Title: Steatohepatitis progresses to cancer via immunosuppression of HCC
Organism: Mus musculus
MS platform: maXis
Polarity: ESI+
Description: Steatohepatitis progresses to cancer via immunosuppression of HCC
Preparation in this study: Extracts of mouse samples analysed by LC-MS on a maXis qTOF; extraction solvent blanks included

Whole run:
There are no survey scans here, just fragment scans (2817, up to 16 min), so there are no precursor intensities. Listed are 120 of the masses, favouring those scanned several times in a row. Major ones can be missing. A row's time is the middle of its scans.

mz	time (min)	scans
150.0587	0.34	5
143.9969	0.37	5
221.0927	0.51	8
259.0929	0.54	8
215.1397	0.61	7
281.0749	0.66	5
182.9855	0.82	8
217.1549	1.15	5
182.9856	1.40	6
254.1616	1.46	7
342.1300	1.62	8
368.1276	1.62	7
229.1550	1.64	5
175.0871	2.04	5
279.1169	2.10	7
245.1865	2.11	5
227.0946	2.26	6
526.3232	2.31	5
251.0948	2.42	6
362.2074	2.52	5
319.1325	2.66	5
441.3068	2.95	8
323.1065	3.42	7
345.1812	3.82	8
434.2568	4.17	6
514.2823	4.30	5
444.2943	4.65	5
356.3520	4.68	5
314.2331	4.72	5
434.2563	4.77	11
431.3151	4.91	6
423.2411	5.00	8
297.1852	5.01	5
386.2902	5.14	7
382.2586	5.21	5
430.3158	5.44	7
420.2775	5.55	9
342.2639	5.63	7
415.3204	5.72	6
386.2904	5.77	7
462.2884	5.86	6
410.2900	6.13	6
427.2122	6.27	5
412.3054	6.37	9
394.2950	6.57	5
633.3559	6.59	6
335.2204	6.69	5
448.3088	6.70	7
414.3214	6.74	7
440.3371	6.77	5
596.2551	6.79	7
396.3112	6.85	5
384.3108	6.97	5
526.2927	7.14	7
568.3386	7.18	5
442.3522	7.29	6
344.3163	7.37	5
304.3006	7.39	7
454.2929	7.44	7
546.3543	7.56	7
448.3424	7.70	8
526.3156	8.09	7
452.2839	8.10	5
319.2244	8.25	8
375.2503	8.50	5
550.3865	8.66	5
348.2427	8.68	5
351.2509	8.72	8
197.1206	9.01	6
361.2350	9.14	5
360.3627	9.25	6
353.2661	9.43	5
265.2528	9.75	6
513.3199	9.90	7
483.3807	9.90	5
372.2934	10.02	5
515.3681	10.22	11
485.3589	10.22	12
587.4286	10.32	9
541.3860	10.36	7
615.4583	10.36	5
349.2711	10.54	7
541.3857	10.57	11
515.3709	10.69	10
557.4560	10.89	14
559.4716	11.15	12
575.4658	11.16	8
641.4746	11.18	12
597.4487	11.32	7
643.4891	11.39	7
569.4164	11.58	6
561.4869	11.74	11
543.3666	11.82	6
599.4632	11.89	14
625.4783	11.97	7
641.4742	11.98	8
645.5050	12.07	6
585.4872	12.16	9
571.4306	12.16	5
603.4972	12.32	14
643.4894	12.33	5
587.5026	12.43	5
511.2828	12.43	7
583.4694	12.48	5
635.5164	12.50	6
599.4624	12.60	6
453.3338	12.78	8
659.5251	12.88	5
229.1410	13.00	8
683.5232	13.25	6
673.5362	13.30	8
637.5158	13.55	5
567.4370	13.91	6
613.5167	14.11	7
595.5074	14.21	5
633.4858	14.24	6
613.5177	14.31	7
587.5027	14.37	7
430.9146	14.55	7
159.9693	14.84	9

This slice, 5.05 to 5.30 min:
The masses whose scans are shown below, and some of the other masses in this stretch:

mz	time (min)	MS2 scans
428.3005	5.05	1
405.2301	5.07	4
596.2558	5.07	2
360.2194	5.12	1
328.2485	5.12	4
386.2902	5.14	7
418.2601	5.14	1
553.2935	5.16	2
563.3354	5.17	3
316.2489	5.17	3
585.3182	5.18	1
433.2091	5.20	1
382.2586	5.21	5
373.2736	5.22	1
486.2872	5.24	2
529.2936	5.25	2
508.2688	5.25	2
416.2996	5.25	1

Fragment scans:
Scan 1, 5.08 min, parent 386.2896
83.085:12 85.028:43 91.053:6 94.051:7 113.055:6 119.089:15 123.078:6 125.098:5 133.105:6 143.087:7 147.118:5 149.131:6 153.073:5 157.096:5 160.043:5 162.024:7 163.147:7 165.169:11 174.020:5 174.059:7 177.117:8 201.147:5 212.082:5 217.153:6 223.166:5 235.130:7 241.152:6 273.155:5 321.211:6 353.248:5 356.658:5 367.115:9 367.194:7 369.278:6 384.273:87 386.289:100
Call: Ion formula probably C21H40NO5+.

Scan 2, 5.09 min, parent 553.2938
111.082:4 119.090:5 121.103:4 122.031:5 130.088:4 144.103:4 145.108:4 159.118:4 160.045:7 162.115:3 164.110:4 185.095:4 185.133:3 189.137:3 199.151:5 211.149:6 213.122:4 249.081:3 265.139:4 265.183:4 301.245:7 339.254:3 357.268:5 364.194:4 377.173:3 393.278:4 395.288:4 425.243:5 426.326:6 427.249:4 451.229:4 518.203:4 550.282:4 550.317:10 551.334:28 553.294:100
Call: Small ions: 145.108 C5H13N4O+, 144.103 C7H14NO2+.

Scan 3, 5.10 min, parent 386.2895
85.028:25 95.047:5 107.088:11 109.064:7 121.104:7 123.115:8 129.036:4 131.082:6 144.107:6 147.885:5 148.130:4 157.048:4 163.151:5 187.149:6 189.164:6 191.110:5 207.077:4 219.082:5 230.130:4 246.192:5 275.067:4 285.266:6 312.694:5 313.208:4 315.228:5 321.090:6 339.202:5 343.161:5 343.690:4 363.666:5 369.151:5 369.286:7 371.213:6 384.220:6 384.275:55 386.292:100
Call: Ion formula probably C21H40NO5+.

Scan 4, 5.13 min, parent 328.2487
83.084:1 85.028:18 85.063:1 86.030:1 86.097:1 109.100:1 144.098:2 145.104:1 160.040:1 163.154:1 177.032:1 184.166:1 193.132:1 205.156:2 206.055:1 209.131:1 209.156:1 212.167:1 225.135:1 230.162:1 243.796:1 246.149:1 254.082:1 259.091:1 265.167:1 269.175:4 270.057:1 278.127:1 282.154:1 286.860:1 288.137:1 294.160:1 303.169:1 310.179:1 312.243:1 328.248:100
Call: Ion formula C18H34NO4+; adduct and structure open.
Peaks:
- 85.028: C4H5O2+
- 86.097: C5H12N+
- 269.175: C15H25O4+ (loss of C3H9N)
- 328.248: C18H34NO4+ precursor

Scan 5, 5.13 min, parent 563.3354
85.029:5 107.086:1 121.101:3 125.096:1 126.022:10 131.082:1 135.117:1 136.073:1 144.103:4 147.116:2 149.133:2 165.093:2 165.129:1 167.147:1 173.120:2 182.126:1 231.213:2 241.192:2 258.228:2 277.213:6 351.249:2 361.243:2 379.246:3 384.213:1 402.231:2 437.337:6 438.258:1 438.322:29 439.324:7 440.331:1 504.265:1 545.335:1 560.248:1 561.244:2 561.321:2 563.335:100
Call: Ion formula probably C27H51N2O8S+.
Ranked candidates for C27H50N2O8S [M+H]+:
- C[N+](C)(C)CC(CC(=O)[O-])OC(=O)CCCCCCCC=CCCCCCCCC(=O)NCCS(=O)(=O)O (in silico): 18%
- none of these: 82%
Peaks:
- 85.029: C4H5O2+
- 121.101: C9H13+
- 125.096: C8H13O+
- 126.022: C2H8NO3S+
- 131.082: C5H11N2O2+
- 135.117: C10H15+
- 147.116: C11H15+
- 149.133: C11H17+
- 241.192: C13H25N2O2+
- 277.213: C13H29N2O4+
- 351.249: C16H35N2O6+
- 361.243: C19H37O4S+
- 402.231: C20H36NO5S+
- 437.337: C25H45N2O4+
- 438.322: C25H44NO5+
- 563.335: C27H51N2O8S+ precursor

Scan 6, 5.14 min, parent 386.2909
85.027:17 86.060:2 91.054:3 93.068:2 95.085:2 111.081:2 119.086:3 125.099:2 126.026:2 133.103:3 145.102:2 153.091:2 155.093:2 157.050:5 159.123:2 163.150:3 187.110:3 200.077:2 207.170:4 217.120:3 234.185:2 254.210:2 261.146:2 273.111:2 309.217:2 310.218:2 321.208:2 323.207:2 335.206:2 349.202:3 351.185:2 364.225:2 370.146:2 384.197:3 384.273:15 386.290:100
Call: Ion formula probably C21H40NO5+.

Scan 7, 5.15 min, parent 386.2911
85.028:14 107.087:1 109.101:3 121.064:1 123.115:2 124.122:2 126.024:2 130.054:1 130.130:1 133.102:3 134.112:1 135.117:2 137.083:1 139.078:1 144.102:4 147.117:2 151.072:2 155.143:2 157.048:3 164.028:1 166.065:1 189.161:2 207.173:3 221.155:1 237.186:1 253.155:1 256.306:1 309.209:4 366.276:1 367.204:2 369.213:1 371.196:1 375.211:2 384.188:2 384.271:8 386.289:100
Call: Level 3: CAR 14:1;O | C21H39NO5 | [M+H]+.
Peaks:
- 85.028: C4H5O2+
- 109.101: C8H13+
- 121.064: C8H9O+
- 133.102: C10H13+
- 135.117: C10H15+
- 144.102: C7H14NO2+
- 147.117: C11H15+
- 155.143: C10H19O+
- 207.173: C14H23O+
- 386.289: C21H40NO5+ precursor

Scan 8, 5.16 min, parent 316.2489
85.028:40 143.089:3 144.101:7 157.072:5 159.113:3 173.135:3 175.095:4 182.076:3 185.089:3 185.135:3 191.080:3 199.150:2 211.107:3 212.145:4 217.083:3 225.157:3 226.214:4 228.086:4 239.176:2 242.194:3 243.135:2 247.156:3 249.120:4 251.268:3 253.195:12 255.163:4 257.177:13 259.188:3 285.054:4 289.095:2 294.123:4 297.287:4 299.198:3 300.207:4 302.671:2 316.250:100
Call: acylcarnitine; CAR 10:0; C17H33NO4; [M+H]+.
Peaks:
- 85.028: C4H5O2+
- 144.101: C7H14NO2+
- 316.250: C17H34NO4+ precursor

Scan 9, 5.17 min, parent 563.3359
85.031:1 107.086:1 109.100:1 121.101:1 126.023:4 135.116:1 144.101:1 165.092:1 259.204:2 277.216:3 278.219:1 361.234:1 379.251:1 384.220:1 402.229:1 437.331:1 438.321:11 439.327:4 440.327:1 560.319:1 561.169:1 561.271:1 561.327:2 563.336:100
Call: Ion formula probably C27H51N2O8S+.
Ranked candidates for C27H50N2O8S [M+H]+:
- C[N+](C)(C)CC(CC(=O)[O-])OC(=O)CCCCCCCC=CCCCCCCCC(=O)NCCS(=O)(=O)O (in silico): 18%
- none of these: 82%
Peaks:
- 107.086: C8H11+
- 121.101: C9H13+
- 126.023: C2H8NO3S+
- 277.216: C18H29O2+
- 361.234: C17H33N2O6+
- 379.251: C19H39O5S+
- 384.220: C20H34NO4S+
- 402.229: C20H36NO5S+
- 437.331: C23H49O5S+
- 438.321: C25H44NO5+
- 563.336: C27H51N2O8S+ precursor

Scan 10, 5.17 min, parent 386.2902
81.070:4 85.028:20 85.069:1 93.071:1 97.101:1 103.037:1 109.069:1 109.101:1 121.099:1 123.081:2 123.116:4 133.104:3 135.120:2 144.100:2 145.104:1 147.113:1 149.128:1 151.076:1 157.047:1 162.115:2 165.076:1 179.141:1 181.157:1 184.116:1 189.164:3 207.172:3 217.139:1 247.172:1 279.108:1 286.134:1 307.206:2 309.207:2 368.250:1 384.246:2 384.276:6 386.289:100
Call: Ion formula C21H40NO5+; adduct and structure open. Likely class: Fatty Acyls.
Peaks:
- 81.070: C6H9+
- 85.028: C4H5O2+
- 93.071: C7H9+
- 97.101: C7H13+
- 109.101: C8H13+
- 123.081: C8H11O+
- 165.076: C6H13O5+
- 189.164: C14H21+
- 309.207: C18H29O4+
- 386.289: C21H40NO5+ precursor

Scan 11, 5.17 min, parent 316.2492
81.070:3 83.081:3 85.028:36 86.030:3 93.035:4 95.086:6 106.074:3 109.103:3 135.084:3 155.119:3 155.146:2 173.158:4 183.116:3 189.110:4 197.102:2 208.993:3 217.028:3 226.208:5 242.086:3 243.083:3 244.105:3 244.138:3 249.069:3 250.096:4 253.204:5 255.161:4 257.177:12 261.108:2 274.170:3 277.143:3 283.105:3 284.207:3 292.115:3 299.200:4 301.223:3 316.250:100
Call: Ion formula C17H34NO4+; adduct and structure open.
Peaks:
- 81.070: C6H9+
- 85.028: C4H5O2+
- 95.086: C7H11+
- 316.250: C17H34NO4+ precursor

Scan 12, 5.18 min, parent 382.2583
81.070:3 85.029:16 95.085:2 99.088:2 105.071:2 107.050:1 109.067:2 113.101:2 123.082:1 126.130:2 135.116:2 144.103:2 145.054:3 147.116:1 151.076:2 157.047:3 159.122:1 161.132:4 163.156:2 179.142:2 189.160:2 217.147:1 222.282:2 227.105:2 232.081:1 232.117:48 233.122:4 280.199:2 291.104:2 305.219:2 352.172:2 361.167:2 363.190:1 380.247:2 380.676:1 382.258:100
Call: Ion formula probably C21H36NO5+.
Ranked candidates for C21H35NO5 [M+H]+:
- CCCCCc1oc(CCC(=O)OC(CC(=O)[O-])C[N+](C)(C)C)c(C)c1C: 4%
- none of these: 96%
Peaks:
- 81.070: C6H9+
- 85.029: C4H5O2+
- 95.085: C7H11+
- 161.132: C12H17+
- 179.142: C12H19O+
- 232.117: C10H18NO5+
- 382.258: C21H36NO5+ precursor

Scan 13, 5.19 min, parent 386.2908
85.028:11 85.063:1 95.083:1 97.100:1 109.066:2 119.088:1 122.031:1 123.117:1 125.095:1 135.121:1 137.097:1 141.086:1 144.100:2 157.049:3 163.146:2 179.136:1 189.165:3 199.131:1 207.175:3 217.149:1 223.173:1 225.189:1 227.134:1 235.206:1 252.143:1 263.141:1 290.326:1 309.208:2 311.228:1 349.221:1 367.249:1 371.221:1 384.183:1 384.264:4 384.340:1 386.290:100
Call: Ion formula probably C21H40NO5+.

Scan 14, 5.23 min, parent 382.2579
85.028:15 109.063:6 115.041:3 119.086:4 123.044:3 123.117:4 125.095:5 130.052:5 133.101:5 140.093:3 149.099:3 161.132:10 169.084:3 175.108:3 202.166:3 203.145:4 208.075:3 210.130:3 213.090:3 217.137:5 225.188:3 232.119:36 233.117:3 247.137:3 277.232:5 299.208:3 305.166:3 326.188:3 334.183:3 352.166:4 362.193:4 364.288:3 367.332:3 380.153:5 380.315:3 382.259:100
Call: Ion formula probably C21H36NO5+. This scan alone may not settle the call.
Peaks:
- 85.028: C4H5O2+
- 119.086: C9H11+
- 123.044: C7H7O2+
- 123.117: C9H15+
- 125.095: C8H13O+
- 133.101: C10H13+
- 161.132: C12H17+
- 232.119: C10H18NO5+
- 382.259: C21H36NO5+ precursor

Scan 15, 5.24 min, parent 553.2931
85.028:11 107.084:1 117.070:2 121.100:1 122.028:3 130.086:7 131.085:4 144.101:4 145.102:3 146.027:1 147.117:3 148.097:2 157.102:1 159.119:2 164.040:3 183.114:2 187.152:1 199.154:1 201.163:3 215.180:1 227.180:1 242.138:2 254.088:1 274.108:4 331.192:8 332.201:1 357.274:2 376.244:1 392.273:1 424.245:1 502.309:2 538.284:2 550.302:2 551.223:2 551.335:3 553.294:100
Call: Small ions: 157.102 C12H13+, 148.097 C6H14NO3+, 147.117 C11H15+, 131.085 C10H11+, 117.070 C9H9+, 85.028 C4H5O2+.

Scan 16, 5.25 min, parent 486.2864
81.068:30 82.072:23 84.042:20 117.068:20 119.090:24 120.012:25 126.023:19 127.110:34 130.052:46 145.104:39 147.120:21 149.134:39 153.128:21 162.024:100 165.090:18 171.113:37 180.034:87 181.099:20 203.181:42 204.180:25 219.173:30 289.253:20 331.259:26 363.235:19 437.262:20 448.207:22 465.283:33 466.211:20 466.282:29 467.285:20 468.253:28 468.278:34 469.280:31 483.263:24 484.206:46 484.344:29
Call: Ion formula probably C25H44NO6S+. This scan alone may not settle the call.

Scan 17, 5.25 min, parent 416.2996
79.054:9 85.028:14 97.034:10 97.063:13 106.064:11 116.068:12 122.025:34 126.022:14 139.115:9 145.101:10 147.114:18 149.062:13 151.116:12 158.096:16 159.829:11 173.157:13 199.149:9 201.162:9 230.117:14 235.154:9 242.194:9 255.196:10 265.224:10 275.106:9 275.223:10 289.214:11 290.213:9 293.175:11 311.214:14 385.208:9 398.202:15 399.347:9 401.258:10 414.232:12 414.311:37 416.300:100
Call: Small ions: 158.096 C11H12N+, 145.101 C11H13+, 85.028 C4H5O2+, 79.054 C6H7+.

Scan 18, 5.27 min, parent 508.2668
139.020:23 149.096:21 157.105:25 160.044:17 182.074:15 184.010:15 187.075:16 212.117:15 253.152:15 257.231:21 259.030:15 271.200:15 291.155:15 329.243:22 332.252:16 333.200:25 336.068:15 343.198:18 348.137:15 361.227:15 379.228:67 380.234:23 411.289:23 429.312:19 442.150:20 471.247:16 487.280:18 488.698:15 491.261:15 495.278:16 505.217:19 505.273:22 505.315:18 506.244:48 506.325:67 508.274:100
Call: Small ions: 149.096 C10H13O+.

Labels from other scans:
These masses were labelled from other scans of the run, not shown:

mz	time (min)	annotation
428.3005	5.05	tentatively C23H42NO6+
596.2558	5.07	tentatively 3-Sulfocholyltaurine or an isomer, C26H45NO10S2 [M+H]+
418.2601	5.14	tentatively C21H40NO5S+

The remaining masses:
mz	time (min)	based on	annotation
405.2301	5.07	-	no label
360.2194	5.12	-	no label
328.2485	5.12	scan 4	C18H34NO4+
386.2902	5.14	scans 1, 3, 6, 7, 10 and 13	CAR 14:1;O, C21H39NO5 [M+H]+
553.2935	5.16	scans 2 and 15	no label
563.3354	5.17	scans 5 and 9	tentatively C27H51N2O8S+
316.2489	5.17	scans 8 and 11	CAR 10:0, C17H33NO4 [M+H]+
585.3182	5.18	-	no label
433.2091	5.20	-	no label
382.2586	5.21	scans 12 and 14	tentatively C21H36NO5+
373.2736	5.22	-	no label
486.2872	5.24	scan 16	tentatively C25H44NO6S+
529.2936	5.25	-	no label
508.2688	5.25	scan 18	no label
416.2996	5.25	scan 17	no label